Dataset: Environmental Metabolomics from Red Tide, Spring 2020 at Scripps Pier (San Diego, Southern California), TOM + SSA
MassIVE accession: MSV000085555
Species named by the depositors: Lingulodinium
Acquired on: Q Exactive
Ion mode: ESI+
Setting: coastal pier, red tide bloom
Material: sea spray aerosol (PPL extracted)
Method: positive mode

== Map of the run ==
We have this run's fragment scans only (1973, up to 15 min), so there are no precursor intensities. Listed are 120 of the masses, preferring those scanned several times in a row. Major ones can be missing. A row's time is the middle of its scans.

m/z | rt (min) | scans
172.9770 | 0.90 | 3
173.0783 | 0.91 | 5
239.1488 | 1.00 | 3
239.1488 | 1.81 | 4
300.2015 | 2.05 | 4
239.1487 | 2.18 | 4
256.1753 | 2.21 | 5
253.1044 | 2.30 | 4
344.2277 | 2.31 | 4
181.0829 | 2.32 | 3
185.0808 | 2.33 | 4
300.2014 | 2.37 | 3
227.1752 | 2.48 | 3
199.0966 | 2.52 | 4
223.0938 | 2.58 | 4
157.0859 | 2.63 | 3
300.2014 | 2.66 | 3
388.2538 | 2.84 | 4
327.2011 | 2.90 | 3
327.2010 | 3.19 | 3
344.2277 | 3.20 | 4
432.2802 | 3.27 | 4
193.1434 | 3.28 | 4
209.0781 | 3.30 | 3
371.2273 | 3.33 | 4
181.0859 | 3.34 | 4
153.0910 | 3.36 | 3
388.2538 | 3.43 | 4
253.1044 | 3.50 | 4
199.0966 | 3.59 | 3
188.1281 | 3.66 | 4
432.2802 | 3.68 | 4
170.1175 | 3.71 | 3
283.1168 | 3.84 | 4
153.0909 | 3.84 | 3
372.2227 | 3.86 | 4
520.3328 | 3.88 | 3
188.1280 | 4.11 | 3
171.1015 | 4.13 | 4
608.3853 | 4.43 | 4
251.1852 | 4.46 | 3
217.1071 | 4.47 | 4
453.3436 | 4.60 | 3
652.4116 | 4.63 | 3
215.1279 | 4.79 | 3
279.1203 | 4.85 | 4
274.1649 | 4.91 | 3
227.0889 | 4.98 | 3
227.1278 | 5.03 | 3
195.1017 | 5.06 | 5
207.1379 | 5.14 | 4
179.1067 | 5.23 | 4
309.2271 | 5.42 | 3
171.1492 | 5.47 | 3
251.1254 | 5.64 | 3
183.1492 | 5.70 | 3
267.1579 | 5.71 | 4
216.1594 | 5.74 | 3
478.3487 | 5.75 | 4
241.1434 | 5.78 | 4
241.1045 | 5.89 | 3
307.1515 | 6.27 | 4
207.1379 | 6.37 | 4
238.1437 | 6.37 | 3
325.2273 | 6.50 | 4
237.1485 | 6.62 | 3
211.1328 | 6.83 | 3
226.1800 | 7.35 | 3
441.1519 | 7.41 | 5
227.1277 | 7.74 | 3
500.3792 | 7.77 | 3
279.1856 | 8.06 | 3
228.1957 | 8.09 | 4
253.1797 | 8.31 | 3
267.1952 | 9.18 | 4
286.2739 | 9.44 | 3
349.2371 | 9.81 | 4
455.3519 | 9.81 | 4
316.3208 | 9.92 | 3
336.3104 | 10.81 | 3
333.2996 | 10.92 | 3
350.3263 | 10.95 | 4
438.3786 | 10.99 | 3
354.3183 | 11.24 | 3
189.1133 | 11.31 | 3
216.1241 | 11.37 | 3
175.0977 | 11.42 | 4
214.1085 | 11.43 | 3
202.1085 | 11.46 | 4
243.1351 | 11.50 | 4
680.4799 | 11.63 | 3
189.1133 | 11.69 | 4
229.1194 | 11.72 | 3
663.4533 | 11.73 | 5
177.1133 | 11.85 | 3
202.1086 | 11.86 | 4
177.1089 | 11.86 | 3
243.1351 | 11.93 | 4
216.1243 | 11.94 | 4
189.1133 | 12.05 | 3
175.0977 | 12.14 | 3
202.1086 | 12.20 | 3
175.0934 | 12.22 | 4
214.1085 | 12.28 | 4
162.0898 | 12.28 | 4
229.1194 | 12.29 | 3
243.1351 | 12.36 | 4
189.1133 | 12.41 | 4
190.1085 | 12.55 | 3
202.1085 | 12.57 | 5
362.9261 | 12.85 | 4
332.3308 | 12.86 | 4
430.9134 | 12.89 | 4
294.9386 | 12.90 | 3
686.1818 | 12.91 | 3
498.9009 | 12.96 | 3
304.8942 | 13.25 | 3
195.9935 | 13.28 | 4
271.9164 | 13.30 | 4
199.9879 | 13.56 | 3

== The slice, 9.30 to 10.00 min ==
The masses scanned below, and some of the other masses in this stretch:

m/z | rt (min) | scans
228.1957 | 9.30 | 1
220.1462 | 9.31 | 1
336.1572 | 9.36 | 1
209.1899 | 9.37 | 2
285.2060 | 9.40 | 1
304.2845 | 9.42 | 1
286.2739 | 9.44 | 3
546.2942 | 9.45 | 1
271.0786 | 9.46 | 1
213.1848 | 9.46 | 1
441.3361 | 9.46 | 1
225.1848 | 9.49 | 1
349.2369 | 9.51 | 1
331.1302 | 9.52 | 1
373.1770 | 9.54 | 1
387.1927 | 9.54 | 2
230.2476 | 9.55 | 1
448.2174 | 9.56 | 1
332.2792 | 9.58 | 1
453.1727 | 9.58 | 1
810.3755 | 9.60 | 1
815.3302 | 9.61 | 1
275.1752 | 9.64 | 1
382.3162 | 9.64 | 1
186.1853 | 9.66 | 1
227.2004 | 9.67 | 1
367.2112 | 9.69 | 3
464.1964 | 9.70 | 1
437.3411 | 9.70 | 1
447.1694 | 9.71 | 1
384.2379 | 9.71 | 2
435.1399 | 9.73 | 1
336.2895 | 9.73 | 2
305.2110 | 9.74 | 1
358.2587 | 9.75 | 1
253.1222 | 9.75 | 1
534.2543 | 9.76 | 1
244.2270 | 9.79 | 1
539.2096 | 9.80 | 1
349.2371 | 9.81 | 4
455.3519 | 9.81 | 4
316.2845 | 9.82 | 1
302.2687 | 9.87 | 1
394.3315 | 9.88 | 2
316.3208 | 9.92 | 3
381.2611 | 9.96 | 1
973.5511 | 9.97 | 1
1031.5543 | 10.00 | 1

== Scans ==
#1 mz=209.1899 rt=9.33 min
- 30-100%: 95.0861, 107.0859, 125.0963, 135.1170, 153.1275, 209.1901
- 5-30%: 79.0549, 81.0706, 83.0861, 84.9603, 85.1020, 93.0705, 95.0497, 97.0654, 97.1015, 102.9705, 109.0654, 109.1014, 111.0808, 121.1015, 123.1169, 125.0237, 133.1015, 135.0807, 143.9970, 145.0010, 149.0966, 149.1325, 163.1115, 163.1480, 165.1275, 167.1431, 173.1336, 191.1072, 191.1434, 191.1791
Composition C14H25O+; not identified further.
Assigned peaks:
  209.1901 precursor
  167.1431 C11H19O+ loss of C3H6
  165.1275 C11H17O+ loss of C3H8
  163.1480 C12H19+ loss of C2H6O
  153.1275 C10H17O+ loss of C4H8
  149.1325 C11H17+ loss of C3H8O
  135.1170 C10H15+ loss of C4H10O
  125.0963 C8H13O+ loss of C6H12
  123.1169 C9H15+ loss of C5H10O
  121.1015 C9H13+ loss of C5H12O
  111.0808 C7H11O+ loss of C7H14
  109.1014 C8H13+
  109.0654 C7H9O+
  107.0859 C8H11+
  97.1015 C7H13+
  97.0654 C6H9O+
  95.0861 C7H11+
  95.0497 C6H7O+
  93.0705 C7H9+
  85.1020 C6H13+
  83.0861 C6H11+
  81.0706 C6H9+
  79.0549 C6H7+

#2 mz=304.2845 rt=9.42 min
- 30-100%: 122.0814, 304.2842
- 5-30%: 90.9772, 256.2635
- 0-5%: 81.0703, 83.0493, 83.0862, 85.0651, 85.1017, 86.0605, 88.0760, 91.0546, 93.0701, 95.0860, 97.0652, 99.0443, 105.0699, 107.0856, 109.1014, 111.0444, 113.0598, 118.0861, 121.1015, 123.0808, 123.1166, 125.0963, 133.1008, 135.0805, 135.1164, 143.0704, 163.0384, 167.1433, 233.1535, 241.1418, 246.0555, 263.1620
Best ion formula, uncertain: C17H38NO3+.
Assigned peaks:
  304.2842 precursor
  256.2635 C16H34NO+ loss of CH4O2
  167.1433 C11H19O+
  135.1164 C10H15+
  133.1008 C10H13+
  125.0963 C8H13O+
  123.1166 C9H15+
  123.0808 C8H11O+
  122.0814 C4H12NO3+
  121.1015 C9H13+
  118.0861 C5H12NO2+
  113.0598 C6H9O2+
  109.1014 C8H13+
  107.0856 C8H11+
  105.0699 C8H9+
  99.0443 C5H7O2+
  97.0652 C6H9O+
  95.0860 C7H11+
  93.0701 C7H9+
  91.0546 C7H7+
  88.0760 C4H10NO+
  86.0605 C4H8NO+
  85.1017 C6H13+
  85.0651 C5H9O+
  83.0862 C6H11+
  83.0493 C5H7O+
  81.0703 C6H9+

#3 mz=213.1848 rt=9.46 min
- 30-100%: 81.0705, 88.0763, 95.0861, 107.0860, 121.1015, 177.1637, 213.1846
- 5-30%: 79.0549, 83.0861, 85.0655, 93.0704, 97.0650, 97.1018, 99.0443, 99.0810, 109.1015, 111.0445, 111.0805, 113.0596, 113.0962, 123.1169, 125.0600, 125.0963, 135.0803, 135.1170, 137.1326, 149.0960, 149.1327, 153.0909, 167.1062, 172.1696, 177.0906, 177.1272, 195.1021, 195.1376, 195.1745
Likely formula C13H24O2 ([M+H]+, ion C13H25O2+).
Assigned peaks:
  213.1846 precursor
  195.1745 C13H23O+ loss of H2O
  177.1637 C13H21+ loss of 2 H2O
  149.1327 C11H17+
  137.1326 C10H17+ loss of C3H8O2
  135.1170 C10H15+
  125.0963 C8H13O+ loss of C5H12O
  123.1169 C9H15+ loss of C4H10O2
  113.0962 C7H13O+
  113.0596 C6H9O2+
  111.0805 C7H11O+
  109.1015 C8H13+
  107.0860 C8H11+
  99.0810 C6H11O+
  99.0443 C5H7O2+
  97.1018 C7H13+
  97.0650 C6H9O+
  95.0861 C7H11+
  93.0704 C7H9+
  85.0655 C5H9O+
  83.0861 C6H11+
  81.0705 C6H9+
  79.0549 C6H7+

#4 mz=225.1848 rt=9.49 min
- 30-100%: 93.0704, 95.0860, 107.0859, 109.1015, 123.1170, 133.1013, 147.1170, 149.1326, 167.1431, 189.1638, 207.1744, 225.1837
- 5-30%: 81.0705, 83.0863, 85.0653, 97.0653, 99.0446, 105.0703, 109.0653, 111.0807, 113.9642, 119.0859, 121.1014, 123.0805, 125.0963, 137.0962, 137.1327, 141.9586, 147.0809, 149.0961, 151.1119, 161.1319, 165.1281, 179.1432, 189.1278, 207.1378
Composition C14H25O2+; not identified further.
Assigned peaks:
  225.1837 precursor
  207.1744 C14H23O+ loss of H2O
  189.1638 C14H21+ loss of 2 H2O
  179.1432 C12H19O+ loss of C2H6O
  167.1431 C11H19O+ loss of C3H6O
  165.1281 C11H17O+ loss of C3H8O
  151.1119 C10H15O+ loss of C4H10O
  149.1326 C11H17+ loss of C3H8O2
  147.1170 C11H15+
  137.1327 C10H17+ loss of C4H8O2
  137.0962 C9H13O+ loss of C5H12O
  125.0963 C8H13O+
  123.1170 C9H15+
  123.0805 C8H11O+
  121.1014 C9H13+
  119.0859 C9H11+
  111.0807 C7H11O+
  109.1015 C8H13+
  109.0653 C7H9O+
  107.0859 C8H11+
  105.0703 C8H9+
  99.0446 C5H7O2+
  97.0653 C6H9O+
  95.0860 C7H11+
  93.0704 C7H9+
  85.0653 C5H9O+
  83.0863 C6H11+
  81.0705 C6H9+

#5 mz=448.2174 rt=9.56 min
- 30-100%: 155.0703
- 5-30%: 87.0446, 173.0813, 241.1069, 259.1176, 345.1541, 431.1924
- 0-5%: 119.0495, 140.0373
[M+NH4]+ of C20H30O10; best candidate, uncertain: CC1CC(=O)OC(C)CC(=O)OC(C)CC(=O)OC(C)CC(=O)OC(C)CC(=O)O1.
Ranked candidates for C20H30O10 [M+NH4]+:
  0.64 CC1CC(=O)OC(C)CC(=O)OC(C)CC(=O)OC(C)CC(=O)OC(C)CC(=O)O1
  0.03 CCC1OC(=O)C(CC)OC(=O)C(CC)OC(=O)C(CC)OC(=O)C(CC)OC1=O
  0.33 other
Assigned peaks:
  431.1924 C20H31O10+ loss of NH3
  259.1176 C12H19O6+
  241.1069 C12H17O5+
  173.0813 C8H13O4+
  155.0703 C8H11O3+
  87.0446 C4H7O2+

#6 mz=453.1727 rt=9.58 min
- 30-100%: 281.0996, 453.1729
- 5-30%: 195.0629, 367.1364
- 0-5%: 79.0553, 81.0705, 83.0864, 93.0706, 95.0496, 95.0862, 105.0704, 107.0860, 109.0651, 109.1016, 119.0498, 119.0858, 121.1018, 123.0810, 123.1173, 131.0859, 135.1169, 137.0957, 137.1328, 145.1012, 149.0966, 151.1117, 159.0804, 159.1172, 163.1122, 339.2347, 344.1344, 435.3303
Comes out with scan 5, and the two masses fit one molecule, C20H30O10, as [M+NH4]+ there and [M+Na]+ here. So this ion is probably C20H30NaO10+.
Ranked candidates for C20H30O10 [M+Na]+:
  0.28 CC1CC(=O)OC(C)CC(=O)OC(C)CC(=O)OC(C)CC(=O)OC(C)CC(=O)O1
  0.10 CCC1OC(=O)C(CC)OC(=O)C(CC)OC(=O)C(CC)OC(=O)C(CC)OC1=O
  0.62 other
Assigned peaks:
  453.1729 precursor
  281.0996 C12H18NaO6+
  195.0629 C8H12NaO4+
  163.1122 C11H15O+
  159.0804 C11H11O+
  137.1328 C10H17+
  135.1169 C10H15+
  123.0810 C8H11O+
  121.1018 C9H13+
  119.0858 C9H11+
  109.1016 C8H13+
  107.0860 C8H11+
  105.0704 C8H9+
  95.0862 C7H11+
  95.0496 C6H7O+
  93.0706 C7H9+
  81.0705 C6H9+

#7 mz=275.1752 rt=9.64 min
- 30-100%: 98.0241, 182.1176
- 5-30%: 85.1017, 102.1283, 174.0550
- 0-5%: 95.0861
Likely formula C16H22N2O2 ([M+H]+, ion C16H23N2O2+). Likely class: Benzene and substituted derivatives.
Assigned peaks:
  182.1176 C10H16NO2+ loss of C6H7N
  174.0550 C10H8NO2+
  102.1283 C6H16N+
  98.0241 C4H4NO2+
  85.1017 C6H13+

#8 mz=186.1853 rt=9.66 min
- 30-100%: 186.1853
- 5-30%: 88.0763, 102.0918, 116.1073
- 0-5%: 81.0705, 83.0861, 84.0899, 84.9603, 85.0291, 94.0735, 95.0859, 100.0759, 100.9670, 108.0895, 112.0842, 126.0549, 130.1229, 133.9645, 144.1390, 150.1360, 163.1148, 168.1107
Likely formula C11H23NO ([M+H]+, ion C11H24NO+).
Ranked candidates for C11H23NO [M+H]+:
  0.49 undecanamide, CCCCCCCCCCC(N)=O
  0.51 other
Assigned peaks:
  186.1853 precursor
  144.1390 C8H18NO+ loss of C3H6
  130.1229 C7H16NO+ loss of C4H8
  116.1073 C6H14NO+ loss of C5H10
  102.0918 C5H12NO+ loss of C6H12
  100.0759 C5H10NO+ loss of C6H14
  95.0859 C7H11+
  88.0763 C4H10NO+ loss of C7H14
  83.0861 C6H11+
  81.0705 C6H9+

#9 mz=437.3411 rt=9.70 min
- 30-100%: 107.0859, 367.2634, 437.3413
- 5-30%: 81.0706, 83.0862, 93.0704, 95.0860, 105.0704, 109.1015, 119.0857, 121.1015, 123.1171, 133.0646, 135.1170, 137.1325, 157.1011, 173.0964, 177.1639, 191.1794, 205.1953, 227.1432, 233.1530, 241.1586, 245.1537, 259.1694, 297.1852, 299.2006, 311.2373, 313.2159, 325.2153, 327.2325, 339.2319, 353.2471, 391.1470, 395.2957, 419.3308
Composition C30H45O2+; not identified further.
Assigned peaks:
  437.3413 precursor
  395.2957 C27H39O2+ loss of C3H6
  367.2634 C25H35O2+ loss of C5H10
  327.2325 C22H31O2+
  311.2373 C22H31O+
  299.2006 C20H27O2+
  297.1852 C20H25O2+
  259.1694 C17H23O2+
  245.1537 C16H21O2+
  241.1586 C17H21O+
  227.1432 C16H19O+
  205.1953 C15H25+
  191.1794 C14H23+
  177.1639 C13H21+
  173.0964 C12H13O+
  157.1011 C12H13+
  137.1325 C10H17+
  135.1170 C10H15+
  133.0646 C9H9O+
  123.1171 C9H15+
  121.1015 C9H13+
  119.0857 C9H11+
  109.1015 C8H13+
  107.0859 C8H11+
  105.0704 C8H9+
  95.0860 C7H11+
  93.0704 C7H9+
  83.0862 C6H11+
  81.0706 C6H9+

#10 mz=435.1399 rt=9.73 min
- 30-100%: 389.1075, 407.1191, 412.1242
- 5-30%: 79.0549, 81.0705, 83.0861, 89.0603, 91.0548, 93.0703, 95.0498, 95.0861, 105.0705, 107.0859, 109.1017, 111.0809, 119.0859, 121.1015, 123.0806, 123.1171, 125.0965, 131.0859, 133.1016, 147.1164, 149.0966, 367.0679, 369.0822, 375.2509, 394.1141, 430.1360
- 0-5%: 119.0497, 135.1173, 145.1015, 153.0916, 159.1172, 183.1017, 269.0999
By mass alone: 149.0966 C10H13O+, 133.1016 C10H13+, 131.0859 C10H11+, 125.0965 C8H13O+, 123.1171 C9H15+, 123.0806 C8H11O+, 121.1015 C9H13+, 119.0859 C9H11+, 111.0809 C7H11O+, 109.1017 C8H13+, 107.0859 C8H11+, 105.0705 C8H9+, 95.0861 C7H11+, 95.0498 C6H7O+, 93.0703 C7H9+, 91.0548 C7H7+, 89.0603 C4H9O2+, 83.0861 C6H11+, 81.0705 C6H9+, 79.0549 C6H7+.

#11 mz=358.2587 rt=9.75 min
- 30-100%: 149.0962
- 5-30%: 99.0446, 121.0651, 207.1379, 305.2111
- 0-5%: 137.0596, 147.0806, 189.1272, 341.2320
Ranked ion formulas (unconfirmed): C19H36NO5+ 0.89. Assuming C19H36NO5+: peaks explained: 149.0962 C10H13O+, 121.0651 C8H9O+, 99.0446 C5H7O2+.

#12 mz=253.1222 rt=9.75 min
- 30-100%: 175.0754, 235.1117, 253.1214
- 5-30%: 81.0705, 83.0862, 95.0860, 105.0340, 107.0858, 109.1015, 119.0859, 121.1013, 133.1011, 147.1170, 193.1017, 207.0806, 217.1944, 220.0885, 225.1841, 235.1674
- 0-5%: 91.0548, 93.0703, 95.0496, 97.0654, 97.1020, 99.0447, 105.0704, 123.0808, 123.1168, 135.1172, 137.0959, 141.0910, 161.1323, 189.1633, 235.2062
Ranked ion formulas (unconfirmed): C17H17O2+ 0.97. If right, neutral C17H16O2, [M+H]+. Assuming C17H17O2+: assigned product ions: 235.1117 C17H15O+, 207.0806 C15H11O+, 193.1017 C15H13+, 175.0754 C11H11O2+, 133.1011 C10H13+, 123.0808 C8H11O+, 121.1013 C9H13+, 119.0859 C9H11+, 107.0858 C8H11+, 105.0704 C8H9+, 105.0340 C7H5O+, 95.0860 C7H11+, 93.0703 C7H9+, 83.0862 C6H11+, 81.0705 C6H9+. Mass differences fit H2O to 235.1117, C6H6 to 175.0754.

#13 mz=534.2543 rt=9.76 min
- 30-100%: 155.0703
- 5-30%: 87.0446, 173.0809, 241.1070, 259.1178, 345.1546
[M+NH4]+ of C24H36O12; best candidate, uncertain: CC1CC(=O)OC(C)CC(=O)OC(C)CC(=O)OC(C)CC(=O)OC(C)CC(=O)OC(C)CC(=O)O1.
Ranked candidates for C24H36O12 [M+NH4]+:
  0.60 CC1CC(=O)OC(C)CC(=O)OC(C)CC(=O)OC(C)CC(=O)OC(C)CC(=O)OC(C)CC(=O)O1
  0.09 CCC1OC(=O)C(CC)OC(=O)C(CC)OC(=O)C(CC)OC(=O)C(CC)OC(=O)C(CC)OC1=O
  0.31 other
Assigned peaks:
  345.1546 C16H25O8+
  259.1178 C12H19O6+
  241.1070 C12H17O5+
  173.0809 C8H13O4+
  155.0703 C8H11O3+
  87.0446 C4H7O2+

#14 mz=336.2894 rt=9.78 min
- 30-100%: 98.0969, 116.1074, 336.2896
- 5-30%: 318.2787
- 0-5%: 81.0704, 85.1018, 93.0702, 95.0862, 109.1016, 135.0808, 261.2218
Likely formula C21H37NO2 ([M+H]+, ion C21H38NO2+).
Assigned peaks:
  336.2896 precursor
  261.2218 C18H29O+ loss of C3H9NO
  135.0808 C9H11O+
  116.1074 C6H14NO+
  98.0969 C6H12N+
  93.0702 C7H9+
  81.0704 C6H9+

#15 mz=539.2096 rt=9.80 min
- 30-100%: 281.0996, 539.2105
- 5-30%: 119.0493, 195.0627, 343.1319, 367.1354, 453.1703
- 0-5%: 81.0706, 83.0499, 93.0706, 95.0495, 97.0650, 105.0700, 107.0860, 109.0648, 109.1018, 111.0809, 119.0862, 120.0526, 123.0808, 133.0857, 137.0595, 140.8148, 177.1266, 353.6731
Appears at about the same time as scan 13, and the two masses fit one molecule, C24H36O12, as [M+NH4]+ there and [M+Na]+ here. So this ion is probably C24H36NaO12+.
Assigned peaks:
  539.2105 precursor
  281.0996 C12H18NaO6+
  195.0627 C8H12NaO4+
  177.1266 C10H18NaO+
  137.0595 C8H9O2+
  133.0857 C6H13O3+
  123.0808 C8H11O+
  119.0862 C9H11+
  119.0493 C8H7O+
  111.0809 C7H11O+
  109.1018 C8H13+
  109.0648 C7H9O+
  107.0860 C8H11+
  105.0700 C8H9+
  97.0650 C6H9O+
  95.0495 C6H7O+
  93.0706 C7H9+
  83.0499 C5H7O+
  81.0706 C6H9+

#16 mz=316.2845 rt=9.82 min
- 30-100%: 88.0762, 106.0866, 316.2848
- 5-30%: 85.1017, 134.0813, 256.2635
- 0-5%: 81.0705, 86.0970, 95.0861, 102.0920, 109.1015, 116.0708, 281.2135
Level 3: related to the [M+H]+ ion of Thr-C14:0, CCCCCCCCCCCCCC(=O)NC(C(=O)O)C(C)O, with +H2 -O (-13.9793 Da). So [M+H]+ of C18H37NO3. The link is tentative.
Assigned peaks:
  316.2848 precursor
  109.1015 C8H13+
  106.0866 C4H12NO2+
  95.0861 C7H11+
  88.0762 C4H10NO+
  85.1017 C6H13+
  81.0705 C6H9+

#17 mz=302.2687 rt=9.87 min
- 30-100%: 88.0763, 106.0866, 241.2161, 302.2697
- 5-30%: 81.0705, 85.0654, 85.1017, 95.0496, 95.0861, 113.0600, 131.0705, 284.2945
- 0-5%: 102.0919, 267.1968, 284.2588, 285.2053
Composition C17H36NO3+; not identified further.
Assigned peaks:
  302.2697 precursor
  241.2161 C15H29O2+ loss of C2H7NO
  131.0705 C6H11O3+
  113.0600 C6H9O2+
  95.0861 C7H11+
  95.0496 C6H7O+
  85.1017 C6H13+
  85.0654 C5H9O+
  81.0705 C6H9+

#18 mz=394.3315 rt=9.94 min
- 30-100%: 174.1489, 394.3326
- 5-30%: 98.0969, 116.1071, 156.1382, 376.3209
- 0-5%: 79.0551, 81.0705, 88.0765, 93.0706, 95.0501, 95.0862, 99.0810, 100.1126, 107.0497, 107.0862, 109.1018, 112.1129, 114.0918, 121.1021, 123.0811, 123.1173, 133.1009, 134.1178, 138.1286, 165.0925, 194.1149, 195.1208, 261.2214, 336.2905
Likely formula C24H43NO3 ([M+H]+, ion C24H44NO3+).
Assigned peaks:
  394.3326 precursor
  261.2214 C18H29O+
  174.1489 C9H20NO2+
  156.1382 C9H18NO+
  133.1009 C10H13+
  121.1021 C9H13+
  116.1071 C6H14NO+
  114.0918 C6H12NO+
  112.1129 C7H14N+
  109.1018 C8H13+
  107.0862 C8H11+
  100.1126 C6H14N+
  98.0969 C6H12N+
  95.0862 C7H11+
  93.0706 C7H9+
  88.0765 C4H10NO+
  81.0705 C6H9+
  79.0551 C6H7+

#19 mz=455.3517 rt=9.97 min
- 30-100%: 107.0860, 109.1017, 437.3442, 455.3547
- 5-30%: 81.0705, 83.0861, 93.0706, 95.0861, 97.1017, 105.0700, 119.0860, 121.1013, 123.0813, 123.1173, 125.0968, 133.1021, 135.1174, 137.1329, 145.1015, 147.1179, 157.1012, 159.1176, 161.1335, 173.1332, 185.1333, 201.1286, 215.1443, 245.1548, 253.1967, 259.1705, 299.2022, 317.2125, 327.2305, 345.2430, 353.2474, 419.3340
Composition C30H47O3+; not identified further.
Assigned peaks:
  455.3547 precursor
  437.3442 C30H45O2+ loss of H2O
  345.2430 C22H33O3+
  317.2125 C20H29O3+
  299.2022 C20H27O2+
  259.1705 C17H23O2+
  253.1967 C19H25+
  245.1548 C16H21O2+
  215.1443 C15H19O+
  201.1286 C14H17O+
  185.1333 C14H17+
  173.1332 C13H17+
  161.1335 C12H17+
  159.1176 C12H15+
  157.1012 C12H13+
  147.1179 C11H15+
  145.1015 C11H13+
  137.1329 C10H17+
  135.1174 C10H15+
  133.1021 C10H13+
  125.0968 C8H13O+
  123.1173 C9H15+
  123.0813 C8H11O+
  121.1013 C9H13+
  119.0860 C9H11+
  109.1017 C8H13+
  107.0860 C8H11+
  105.0700 C8H9+
  97.1017 C7H13+
  95.0861 C7H11+
  93.0706 C7H9+
  83.0861 C6H11+
  81.0705 C6H9+

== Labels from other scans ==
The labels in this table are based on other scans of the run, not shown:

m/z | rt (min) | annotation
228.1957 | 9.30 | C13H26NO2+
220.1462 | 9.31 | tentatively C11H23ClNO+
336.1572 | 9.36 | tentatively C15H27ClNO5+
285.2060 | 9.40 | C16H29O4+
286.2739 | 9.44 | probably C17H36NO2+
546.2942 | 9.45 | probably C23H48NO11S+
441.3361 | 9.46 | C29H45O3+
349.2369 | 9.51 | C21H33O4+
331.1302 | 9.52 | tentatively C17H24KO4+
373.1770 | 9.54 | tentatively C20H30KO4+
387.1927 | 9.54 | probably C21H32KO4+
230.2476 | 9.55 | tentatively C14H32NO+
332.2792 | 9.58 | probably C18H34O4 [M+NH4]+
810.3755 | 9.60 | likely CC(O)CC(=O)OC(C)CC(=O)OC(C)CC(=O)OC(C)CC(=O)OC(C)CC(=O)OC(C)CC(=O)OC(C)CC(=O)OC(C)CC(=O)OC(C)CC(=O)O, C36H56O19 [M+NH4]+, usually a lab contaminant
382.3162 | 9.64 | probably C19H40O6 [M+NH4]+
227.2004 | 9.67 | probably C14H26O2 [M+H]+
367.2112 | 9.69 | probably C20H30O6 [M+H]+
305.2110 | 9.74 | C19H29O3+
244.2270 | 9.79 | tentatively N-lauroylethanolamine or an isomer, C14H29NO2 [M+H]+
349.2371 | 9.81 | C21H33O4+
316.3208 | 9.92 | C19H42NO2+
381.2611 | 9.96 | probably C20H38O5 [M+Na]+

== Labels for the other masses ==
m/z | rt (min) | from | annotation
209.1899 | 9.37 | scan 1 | C14H25O+
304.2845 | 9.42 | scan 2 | tentatively C17H38NO3+
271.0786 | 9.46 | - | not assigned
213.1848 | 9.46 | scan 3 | probably C13H24O2 [M+H]+
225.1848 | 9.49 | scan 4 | C14H25O2+
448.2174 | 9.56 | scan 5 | tentatively CC1CC(=O)OC(C)CC(=O)OC(C)CC(=O)OC(C)CC(=O)OC(C)CC(=O)O1, C20H30O10 [M+NH4]+, usually a lab contaminant
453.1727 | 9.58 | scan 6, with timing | probably [M+Na]+ of the molecule that gives 448.2174 (C20H30O10), usually a lab contaminant
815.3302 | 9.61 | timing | probably [M+Na]+ of the molecule that gives 810.3755 (C36H56O19), usually a lab contaminant
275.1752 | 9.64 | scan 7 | probably C16H22N2O2 [M+H]+
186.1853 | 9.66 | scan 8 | probably C11H23NO [M+H]+
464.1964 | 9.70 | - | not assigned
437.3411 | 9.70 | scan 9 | C30H45O2+
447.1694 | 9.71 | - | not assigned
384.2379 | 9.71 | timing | probably [M+NH4]+ of the molecule that gives 367.2112 (C20H30O6)
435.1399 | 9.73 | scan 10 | not assigned
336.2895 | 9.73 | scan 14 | probably C21H37NO2 [M+H]+
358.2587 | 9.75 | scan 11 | not assigned
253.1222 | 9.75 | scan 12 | not assigned
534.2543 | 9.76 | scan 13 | tentatively CC1CC(=O)OC(C)CC(=O)OC(C)CC(=O)OC(C)CC(=O)OC(C)CC(=O)OC(C)CC(=O)O1, C24H36O12 [M+NH4]+, usually a lab contaminant
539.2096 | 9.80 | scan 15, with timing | probably [M+Na]+ of the molecule that gives 534.2543 (C24H36O12), usually a lab contaminant
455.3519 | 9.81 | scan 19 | C30H47O3+
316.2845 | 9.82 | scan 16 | probably C18H37NO3 [M+H]+
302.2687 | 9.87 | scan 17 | C17H36NO3+
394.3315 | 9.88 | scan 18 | probably C24H43NO3 [M+H]+
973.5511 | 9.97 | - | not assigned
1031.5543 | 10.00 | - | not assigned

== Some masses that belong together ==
- At 9.56 min, 2 masses probably come from one molecule, tentatively CC1CC(=O)OC(C)CC(=O)OC(C)CC(=O)OC(C)CC(=O)OC(C)CC(=O)O1 (C20H30O10), usually a lab contaminant: 448.2174 [M+NH4]+ and 453.1727 [M+Na]+.
- At 9.60 min, 2 masses probably come from one molecule, likely CC(O)CC(=O)OC(C)CC(=O)OC(C)CC(=O)OC(C)CC(=O)OC(C)CC(=O)OC(C)CC(=O)OC(C)CC(=O)OC(C)CC(=O)OC(C)CC(=O)O (C36H56O19), usually a lab contaminant: 810.3755 [M+NH4]+ and 815.3302 [M+Na]+.
- At 9.69 min, 2 masses probably come from one molecule, C20H30O6: 367.2112 [M+H]+ and 384.2379 [M+NH4]+.
- At 9.76 min, 2 masses probably come from one molecule, tentatively CC1CC(=O)OC(C)CC(=O)OC(C)CC(=O)OC(C)CC(=O)OC(C)CC(=O)OC(C)CC(=O)O1 (C24H36O12), usually a lab contaminant: 534.2543 [M+NH4]+ and 539.2096 [M+Na]+.